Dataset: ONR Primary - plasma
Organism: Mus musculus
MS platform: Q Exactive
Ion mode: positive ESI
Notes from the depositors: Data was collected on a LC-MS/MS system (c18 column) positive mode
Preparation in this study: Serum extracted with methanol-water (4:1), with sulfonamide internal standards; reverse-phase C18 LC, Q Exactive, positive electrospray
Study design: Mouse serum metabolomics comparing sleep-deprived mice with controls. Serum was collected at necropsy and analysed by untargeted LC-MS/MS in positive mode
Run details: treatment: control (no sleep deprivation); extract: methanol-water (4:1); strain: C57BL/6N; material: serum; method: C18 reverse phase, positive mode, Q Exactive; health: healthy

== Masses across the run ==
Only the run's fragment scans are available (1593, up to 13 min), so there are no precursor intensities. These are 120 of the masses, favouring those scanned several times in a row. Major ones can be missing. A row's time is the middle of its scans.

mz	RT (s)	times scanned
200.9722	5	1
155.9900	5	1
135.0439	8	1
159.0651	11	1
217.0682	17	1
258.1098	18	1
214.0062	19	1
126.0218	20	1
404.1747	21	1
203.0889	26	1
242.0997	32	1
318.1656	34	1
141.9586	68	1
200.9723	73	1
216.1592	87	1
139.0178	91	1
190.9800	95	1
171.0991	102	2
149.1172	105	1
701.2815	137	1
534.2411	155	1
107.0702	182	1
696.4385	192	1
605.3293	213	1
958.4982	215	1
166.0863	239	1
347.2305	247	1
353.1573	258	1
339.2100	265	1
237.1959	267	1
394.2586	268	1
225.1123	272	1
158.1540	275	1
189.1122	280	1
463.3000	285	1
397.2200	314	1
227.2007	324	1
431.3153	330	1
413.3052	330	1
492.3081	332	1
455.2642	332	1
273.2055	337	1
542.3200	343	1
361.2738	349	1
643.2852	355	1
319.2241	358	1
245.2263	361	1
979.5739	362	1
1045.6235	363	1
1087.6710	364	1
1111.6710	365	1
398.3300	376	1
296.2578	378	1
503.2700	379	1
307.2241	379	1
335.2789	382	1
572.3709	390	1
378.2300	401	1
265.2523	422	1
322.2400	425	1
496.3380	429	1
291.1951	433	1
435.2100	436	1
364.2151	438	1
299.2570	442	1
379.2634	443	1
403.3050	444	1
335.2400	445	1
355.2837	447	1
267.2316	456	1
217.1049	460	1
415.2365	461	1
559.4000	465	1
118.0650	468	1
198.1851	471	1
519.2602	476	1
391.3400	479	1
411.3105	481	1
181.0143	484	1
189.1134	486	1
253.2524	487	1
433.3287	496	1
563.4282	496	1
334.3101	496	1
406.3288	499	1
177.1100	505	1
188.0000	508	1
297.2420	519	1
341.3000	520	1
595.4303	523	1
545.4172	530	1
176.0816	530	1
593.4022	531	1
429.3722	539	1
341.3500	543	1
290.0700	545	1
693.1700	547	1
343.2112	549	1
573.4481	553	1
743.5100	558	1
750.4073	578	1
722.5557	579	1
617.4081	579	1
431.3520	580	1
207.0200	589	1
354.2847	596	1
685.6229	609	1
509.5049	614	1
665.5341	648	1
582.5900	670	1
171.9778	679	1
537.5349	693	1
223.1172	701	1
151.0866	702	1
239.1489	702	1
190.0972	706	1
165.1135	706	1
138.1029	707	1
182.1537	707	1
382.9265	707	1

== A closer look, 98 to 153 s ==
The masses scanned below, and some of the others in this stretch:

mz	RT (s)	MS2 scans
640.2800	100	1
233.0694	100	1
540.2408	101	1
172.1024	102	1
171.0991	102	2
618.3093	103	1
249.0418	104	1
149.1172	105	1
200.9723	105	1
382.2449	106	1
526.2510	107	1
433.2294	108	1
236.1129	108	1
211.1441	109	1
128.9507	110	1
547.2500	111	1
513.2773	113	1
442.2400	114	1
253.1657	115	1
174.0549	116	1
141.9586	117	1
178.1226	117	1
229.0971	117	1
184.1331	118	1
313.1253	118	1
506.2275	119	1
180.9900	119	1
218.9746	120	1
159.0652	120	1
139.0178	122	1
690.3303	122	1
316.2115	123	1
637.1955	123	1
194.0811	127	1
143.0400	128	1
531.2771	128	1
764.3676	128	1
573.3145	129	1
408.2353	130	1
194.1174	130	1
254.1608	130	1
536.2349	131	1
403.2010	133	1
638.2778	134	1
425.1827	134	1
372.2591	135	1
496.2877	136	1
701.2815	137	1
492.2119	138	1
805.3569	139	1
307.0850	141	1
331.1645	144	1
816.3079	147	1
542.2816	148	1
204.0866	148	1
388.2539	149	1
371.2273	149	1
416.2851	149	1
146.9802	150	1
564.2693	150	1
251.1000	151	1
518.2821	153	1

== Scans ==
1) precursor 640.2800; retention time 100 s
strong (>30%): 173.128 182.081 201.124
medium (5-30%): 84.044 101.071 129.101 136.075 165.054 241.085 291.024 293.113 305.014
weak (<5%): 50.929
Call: Assigned ions: 182.081 C9H12NO3+, 173.128 C8H17N2O2+. [M+H]+ of C28H41N5O12; a weak lead is CCC(C)C(NC(=O)C(N)CC(=O)O)C(=O)NC(Cc1ccc(O)cc1)C(=O)NC(CCC(=O)O)C(=O)NC(C(=O)O)C(C)O or something close to it.

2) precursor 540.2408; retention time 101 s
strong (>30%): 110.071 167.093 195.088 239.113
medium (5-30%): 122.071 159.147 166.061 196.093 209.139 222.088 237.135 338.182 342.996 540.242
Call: Assigned ions: 195.088 C8H11N4O2+, 167.093 C7H11N4O+, 110.071 C5H8N3+. C22H34N7O9+; most likely C22H33N7O9 as [M+H]+. No structure assigned.

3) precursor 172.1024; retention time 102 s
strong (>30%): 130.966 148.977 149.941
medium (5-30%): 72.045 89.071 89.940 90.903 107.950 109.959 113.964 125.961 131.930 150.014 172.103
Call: Not annotated.

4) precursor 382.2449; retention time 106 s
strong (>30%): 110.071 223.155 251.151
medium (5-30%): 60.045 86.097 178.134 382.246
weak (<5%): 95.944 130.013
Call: Fragments: 251.151 C12H19N4O2+, 223.155 C11H19N4O+, 178.134 C10H16N3+, 110.071 C5H8N3+, 86.097 C5H12N+, 60.045 C2H6NO+. C18H32N5O4+; most likely C18H31N5O4 as [M+H]+. No structure assigned.
Possible structures for C18H31N5O4 [M+H]+ (probability): CC(C)CC(NC(=O)C(CC(C)C)NC(=O)C(N)Cc1cnc[nH]1)C(=O)O: 0.16; CCC(C)C(NC(=O)C(CC(C)C)NC(=O)C(N)Cc1cnc[nH]1)C(=O)O: 0.08; CCC(C)C(NC(=O)C(NC(=O)C(N)Cc1cnc[nH]1)C(C)CC)C(=O)O: 0.08; CCC(C)C(NC(=O)C(N)Cc1cnc[nH]1)C(=O)NC(CC(C)C)C(=O)O: 0.06; something else: 0.62

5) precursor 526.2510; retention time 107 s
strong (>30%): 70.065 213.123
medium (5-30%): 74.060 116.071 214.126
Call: Assigned ions: 213.123 C10H17N2O3+, 116.071 C5H10NO2+, 70.065 C4H8N+. The ion is C23H36N5O9+.

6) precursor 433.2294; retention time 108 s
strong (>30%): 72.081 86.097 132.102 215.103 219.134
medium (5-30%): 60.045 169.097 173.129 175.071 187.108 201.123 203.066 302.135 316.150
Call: Fragments: 219.134 C9H19N2O4+, 215.103 C9H15N2O4+, 132.102 C6H14NO2+, 72.081 C4H10N+. C18H33N4O8+; most likely C18H32N4O8 as [M+H]+. No structure assigned. Class: Polypeptides.
Possible structures for C18H32N4O8 [M+H]+ (probability): CC(C)CC(NC(=O)C(CO)NC(=O)C(CC(=O)O)NC(=O)C(N)C(C)C)C(=O)O (in silico): 0.08; CCC(C)C(NC(=O)C(CO)NC(=O)C(CC(=O)O)NC(=O)C(N)C(C)C)C(=O)O (in silico): 0.04; something else: 0.88

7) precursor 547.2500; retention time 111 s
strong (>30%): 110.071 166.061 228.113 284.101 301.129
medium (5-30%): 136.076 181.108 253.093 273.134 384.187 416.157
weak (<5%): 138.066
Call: Fragment formulas: 228.113 C13H14N3O+, 110.071 C5H8N3+. C25H35N6O8+; most likely C25H34N6O8 as [M+H]+. No structure assigned.
Possible structures for C25H34N6O8 [M+H]+ (probability): CC(C)CC(NC(=O)C(CC(=O)O)NC(=O)C(Cc1cnc[nH]1)NC(=O)C(N)Cc1ccc(O)cc1)C(=O)O (in silico): 0.08; CCC(C)C(NC(=O)C(CC(=O)O)NC(=O)C(Cc1cnc[nH]1)NC(=O)C(N)Cc1ccc(O)cc1)C(=O)O (in silico): 0.06; something else: 0.86

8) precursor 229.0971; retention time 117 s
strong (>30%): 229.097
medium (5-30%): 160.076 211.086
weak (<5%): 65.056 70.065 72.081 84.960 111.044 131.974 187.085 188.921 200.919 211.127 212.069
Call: Assigned ions: 211.086 C13H11N2O+, 160.076 C10H10NO+. The ion is C13H13N2O2+.
Possible structures for C13H12N2O2 [M+H]+ (probability): CC(=O)C1=NCCc2c1[nH]c1cc(O)ccc21 (in silico): 0.10; something else: 0.90

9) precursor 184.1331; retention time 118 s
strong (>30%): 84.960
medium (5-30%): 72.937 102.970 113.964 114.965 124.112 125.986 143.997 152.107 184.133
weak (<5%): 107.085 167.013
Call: Losses from the precursor: C2H4O2 to 124.112. Ion formula probably C10H18NO2+. This spectrum alone may not be enough to confirm it. Some main peaks are unassigned, so the spectrum may be mixed.

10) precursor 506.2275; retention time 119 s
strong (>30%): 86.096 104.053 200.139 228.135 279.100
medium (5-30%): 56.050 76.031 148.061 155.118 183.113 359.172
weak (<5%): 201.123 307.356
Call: Assigned product ions: 228.135 C10H18N3O3+, 200.139 C9H18N3O2+, 104.053 C4H10NS+, 86.096 C5H12N+. C20H36N5O8S+; most likely C20H35N5O8S as [M+H]+. No structure assigned.
Possible structures for C20H35N5O8S [M+H]+ (probability): CCC(C)C(NC(=O)C(N)CC(N)=O)C(=O)NC(CCSC)C(=O)NC(CCC(=O)O)C(=O)O (in silico): 0.11; CSCCC(NC(=O)C(CC(C)C)NC(=O)C(N)CC(N)=O)C(=O)NC(CCC(=O)O)C(=O)O (in silico): 0.05; something else: 0.84

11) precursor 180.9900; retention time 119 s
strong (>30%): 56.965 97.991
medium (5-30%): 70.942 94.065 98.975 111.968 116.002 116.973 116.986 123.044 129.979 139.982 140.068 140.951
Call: Likely inorganic or metal-containing ion.

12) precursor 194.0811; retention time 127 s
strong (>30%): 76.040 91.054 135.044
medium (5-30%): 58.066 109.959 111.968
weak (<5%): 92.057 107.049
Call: Assigned product ions: 135.044 C8H7O2+, 107.049 C7H7O+, 91.054 C7H7+, 76.040 C2H6NO2+, 58.066 C3H8N+. Phenylacetylglycine, O=C(O)CNC(=O)Cc1ccccc1; C10H11NO3, [M+H]+. No standard was run.
Possible structures for C10H11NO3 [M+H]+ (probability): Phenylacetylglycine, O=C(O)CNC(=O)Cc1ccccc1: 0.91; something else: 0.09

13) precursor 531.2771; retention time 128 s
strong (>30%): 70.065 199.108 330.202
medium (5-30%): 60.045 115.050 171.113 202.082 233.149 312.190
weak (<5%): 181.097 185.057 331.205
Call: Assigned ions: 330.202 C15H28N3O5+, 199.108 C9H15N2O3+, 70.065 C4H8N+. C22H39N6O9+; most likely C22H38N6O9 as [M+H]+. No structure assigned. Class: Polypeptides.

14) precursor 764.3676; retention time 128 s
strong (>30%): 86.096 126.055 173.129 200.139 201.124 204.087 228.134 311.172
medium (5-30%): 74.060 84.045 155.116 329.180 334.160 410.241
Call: Peaks explained: 228.134 C10H18N3O3+, 200.139 C9H18N3O2+, 173.129 C8H17N2O2+, 126.055 C6H8NO2+. C31H54N7O15+; most likely C31H53N7O15 as [M+H]+. No structure assigned.

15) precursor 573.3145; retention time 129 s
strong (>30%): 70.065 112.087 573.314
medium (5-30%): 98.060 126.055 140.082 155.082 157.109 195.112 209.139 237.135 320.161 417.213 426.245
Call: Fragment formulas: 112.087 C5H10N3+, 70.065 C4H8N+. [M+H]+ of C27H40N8O6; a weak lead is NC(N)=NCCCC(N)C(=O)N1CCCC1C(=O)N1CCCC1C(=O)NCC(=O)NC(Cc1ccccc1)C(=O)O or something close to it.

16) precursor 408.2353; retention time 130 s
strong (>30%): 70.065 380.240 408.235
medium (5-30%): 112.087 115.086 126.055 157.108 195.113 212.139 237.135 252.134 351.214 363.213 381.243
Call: Peaks explained: 380.240 C17H30N7O3+, 70.065 C4H8N+. C18H30N7O4+; most likely C18H29N7O4 as [M+H]+. No structure assigned.
Possible structures for C18H29N7O4 [M+H]+ (probability): N=C(N)NCCCC1NC(=O)C2CCCN2C(=O)C2CCCN2C(=O)CNC1=O (in silico): 0.14; N=C(N)NCCCC1NC(=O)CNC(=O)C2CCCN2C(=O)C2CCCN2C1=O (in silico): 0.05; something else: 0.81

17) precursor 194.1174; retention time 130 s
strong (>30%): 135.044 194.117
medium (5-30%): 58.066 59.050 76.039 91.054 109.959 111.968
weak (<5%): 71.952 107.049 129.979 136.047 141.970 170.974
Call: Peaks explained: 135.044 C8H7O2+, 91.054 C7H7+. The ion is C11H16NO2+.

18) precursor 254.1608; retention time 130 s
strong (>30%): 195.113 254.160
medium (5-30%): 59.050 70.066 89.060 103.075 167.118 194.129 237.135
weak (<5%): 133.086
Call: Assigned ions: 195.113 C10H15N2O2+, 194.129 C10H16N3O+, 103.075 C5H11O2+, 59.050 C3H7O+. The ion is C11H20N5O2+.

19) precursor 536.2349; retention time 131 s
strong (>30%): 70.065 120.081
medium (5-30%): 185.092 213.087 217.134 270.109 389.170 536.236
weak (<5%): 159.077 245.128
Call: Fragments: 389.170 C20H25N2O6+, 270.109 C11H16N3O5+, 217.134 C13H17N2O+, 213.087 C9H13N2O4+, 120.081 C8H10N+, 70.065 C4H8N+. C24H34N5O9+; most likely C24H33N5O9 as [M+H]+. No structure assigned.
Possible structures for C24H33N5O9 [M+H]+ (probability): CC(O)C(NC(=O)CNC(=O)C(CC(=O)O)NC(=O)C1CCCN1C(=O)C(N)Cc1ccccc1)C(=O)O (in silico): 0.17; something else: 0.83

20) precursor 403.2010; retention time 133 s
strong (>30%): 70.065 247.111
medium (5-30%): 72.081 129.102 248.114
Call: Peaks explained: 247.111 C10H19N2O3S+, 129.102 C6H13N2O+, 72.081 C4H10N+, 70.065 C4H8N+. C17H31N4O5S+; most likely C17H30N4O5S as [M+H]+. No structure assigned.
Possible structures for C17H30N4O5S [M+H]+ (probability): CSCCC(NC(=O)C1CCCN1C(=O)C(NC(=O)CN)C(C)C)C(=O)O (in silico): 0.22; something else: 0.78

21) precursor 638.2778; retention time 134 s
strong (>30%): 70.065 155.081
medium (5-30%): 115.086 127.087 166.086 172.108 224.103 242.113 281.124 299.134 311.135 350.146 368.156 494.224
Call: Assigned product ions: 242.113 C10H16N3O4+, 224.103 C10H14N3O3+, 155.081 C7H11N2O2+, 70.065 C4H8N+. C27H40N7O11+; most likely C27H39N7O11 as [M+H]+. No structure assigned.

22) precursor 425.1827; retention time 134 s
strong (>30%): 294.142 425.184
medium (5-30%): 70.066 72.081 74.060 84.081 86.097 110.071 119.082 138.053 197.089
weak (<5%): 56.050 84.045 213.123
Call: Appears at about the same time as scan 20, and together they fit one molecule, C17H30N4O5S, as [M+H]+ there and [M+Na]+ here. So this ion is probably C17H30N4NaO5S+.

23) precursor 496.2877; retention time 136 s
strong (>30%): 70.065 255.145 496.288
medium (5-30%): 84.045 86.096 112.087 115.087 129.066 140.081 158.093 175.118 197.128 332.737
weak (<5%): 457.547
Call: Assigned ions: 255.145 C11H19N4O3+, 197.128 C10H17N2O2+, 158.093 C6H12N3O2+, 140.081 C6H10N3O+, 86.096 C5H12N+, 70.065 C4H8N+. Ion formula probably C22H38N7O6+.

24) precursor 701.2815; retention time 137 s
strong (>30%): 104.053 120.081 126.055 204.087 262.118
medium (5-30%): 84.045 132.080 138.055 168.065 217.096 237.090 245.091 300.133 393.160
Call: Low-mass fragments fit 138.055 C7H8NO2+, 132.080 C9H10N+, 126.055 C6H8NO2+, 120.081 C8H10N+, 84.045 C4H6NO+.

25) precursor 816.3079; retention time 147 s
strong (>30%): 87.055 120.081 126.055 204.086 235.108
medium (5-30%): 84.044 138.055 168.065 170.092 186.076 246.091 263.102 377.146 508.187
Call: Low-mass fragments fit 138.055 C7H8NO2+, 126.055 C6H8NO2+, 120.081 C8H10N+, 87.055 C3H7N2O+, 84.044 C4H6NO+.

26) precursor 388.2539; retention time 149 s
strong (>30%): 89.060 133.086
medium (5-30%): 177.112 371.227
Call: Assigned product ions: 133.086 C6H13O3+, 89.060 C4H9O2+. Octaethylene glycol, OCCOCCOCCOCCOCCOCCOCCOCCO; C16H34O9, [M+NH4]+. No standard was run.
Possible structures for C16H34O9 [M+NH4]+ (probability): Octaethylene glycol, OCCOCCOCCOCCOCCOCCOCCOCCO: 0.90; something else: 0.10

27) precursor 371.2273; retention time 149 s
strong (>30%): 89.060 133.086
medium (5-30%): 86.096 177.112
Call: Elutes with scan 26, and together they fit one molecule, C16H34O9, as [M+NH4]+ there and [M+H]+ here. From this scan alone: Low-mass fragments fit 133.086 C6H13O3+, 89.060 C4H9O2+, 86.096 C5H12N+.

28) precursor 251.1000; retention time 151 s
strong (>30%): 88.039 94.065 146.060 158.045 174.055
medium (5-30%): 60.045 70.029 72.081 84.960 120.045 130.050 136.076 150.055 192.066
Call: Low-mass fragments fit 158.045 C6H8NO4+, 130.050 C5H8NO3+, 94.065 C6H8N+, 88.039 C3H6NO2+, 70.029 C3H4NO+. Ranked ion formulas (unconfirmed): C10H16N2NaO4+, score 0.11.

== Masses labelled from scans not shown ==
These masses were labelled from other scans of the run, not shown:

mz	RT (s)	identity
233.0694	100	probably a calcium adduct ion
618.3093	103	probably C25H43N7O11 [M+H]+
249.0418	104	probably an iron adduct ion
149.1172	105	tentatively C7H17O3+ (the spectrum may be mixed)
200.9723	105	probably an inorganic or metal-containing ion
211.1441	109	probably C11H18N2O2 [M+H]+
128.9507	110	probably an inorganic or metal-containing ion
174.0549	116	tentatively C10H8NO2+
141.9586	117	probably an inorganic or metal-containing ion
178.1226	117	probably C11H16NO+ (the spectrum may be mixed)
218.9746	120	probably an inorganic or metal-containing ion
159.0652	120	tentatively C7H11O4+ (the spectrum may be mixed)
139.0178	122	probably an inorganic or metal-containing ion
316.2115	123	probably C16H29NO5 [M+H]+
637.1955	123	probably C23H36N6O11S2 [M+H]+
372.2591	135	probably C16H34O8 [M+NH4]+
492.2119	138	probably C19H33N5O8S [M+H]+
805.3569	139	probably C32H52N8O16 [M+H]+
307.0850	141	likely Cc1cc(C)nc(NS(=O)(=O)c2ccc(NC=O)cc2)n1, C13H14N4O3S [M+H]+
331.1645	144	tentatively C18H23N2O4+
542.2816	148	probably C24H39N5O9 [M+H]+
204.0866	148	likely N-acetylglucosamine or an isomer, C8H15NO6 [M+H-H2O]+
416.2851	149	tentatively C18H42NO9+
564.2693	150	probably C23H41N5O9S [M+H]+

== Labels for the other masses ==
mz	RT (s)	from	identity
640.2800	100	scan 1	tentatively CCC(C)C(NC(=O)C(N)CC(=O)O)C(=O)NC(Cc1ccc(O)cc1)C(=O)NC(CCC(=O)O)C(=O)NC(C(=O)O)C(C)O or an isomer, C28H41N5O12 [M+H]+
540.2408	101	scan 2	probably C22H33N7O9 [M+H]+
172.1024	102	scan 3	unlabelled
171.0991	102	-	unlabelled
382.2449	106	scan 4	probably C18H31N5O4 [M+H]+
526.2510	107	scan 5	C23H36N5O9+
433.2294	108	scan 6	probably C18H32N4O8 [M+H]+
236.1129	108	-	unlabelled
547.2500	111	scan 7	probably C25H34N6O8 [M+H]+
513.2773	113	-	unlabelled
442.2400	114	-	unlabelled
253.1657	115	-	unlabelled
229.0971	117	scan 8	C13H13N2O2+
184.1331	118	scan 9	tentatively C10H18NO2+ (the spectrum may be mixed)
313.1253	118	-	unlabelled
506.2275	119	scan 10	probably C20H35N5O8S [M+H]+
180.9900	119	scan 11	probably an inorganic or metal-containing ion
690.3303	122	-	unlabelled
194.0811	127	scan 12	Phenylacetylglycine, C10H11NO3 [M+H]+
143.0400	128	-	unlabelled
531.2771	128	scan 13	probably C22H38N6O9 [M+H]+
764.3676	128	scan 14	probably C31H53N7O15 [M+H]+
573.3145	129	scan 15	tentatively NC(N)=NCCCC(N)C(=O)N1CCCC1C(=O)N1CCCC1C(=O)NCC(=O)NC(Cc1ccccc1)C(=O)O or an isomer, C27H40N8O6 [M+H]+
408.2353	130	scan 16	probably C18H29N7O4 [M+H]+
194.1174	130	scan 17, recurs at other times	C11H16NO2+ (perhaps background, or a peak's tail)
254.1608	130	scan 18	C11H20N5O2+
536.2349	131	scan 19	probably C24H33N5O9 [M+H]+
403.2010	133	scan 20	probably C17H30N4O5S [M+H]+
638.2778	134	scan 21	probably C27H39N7O11 [M+H]+
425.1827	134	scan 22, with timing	probably [M+Na]+ of the molecule that gives 403.2010 (C17H30N4O5S)
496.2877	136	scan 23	tentatively C22H38N7O6+
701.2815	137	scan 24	unlabelled
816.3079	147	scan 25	unlabelled
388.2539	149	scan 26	Octaethylene glycol, C16H34O9 [M+NH4]+, usually a lab contaminant
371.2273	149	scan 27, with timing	probably [M+H]+ of the molecule that gives 388.2539 (Octaethylene glycol), usually a lab contaminant
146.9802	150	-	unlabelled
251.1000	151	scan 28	unlabelled
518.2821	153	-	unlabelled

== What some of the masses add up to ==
- At 133 s, 2 masses probably come from one molecule, C17H30N4O5S: 403.2010 [M+H]+ and 425.1827 [M+Na]+.
- At 149 s, 2 masses probably come from one molecule, Octaethylene glycol (C16H34O9), usually a lab contaminant: 388.2539 [M+NH4]+ and 371.2273 [M+H]+.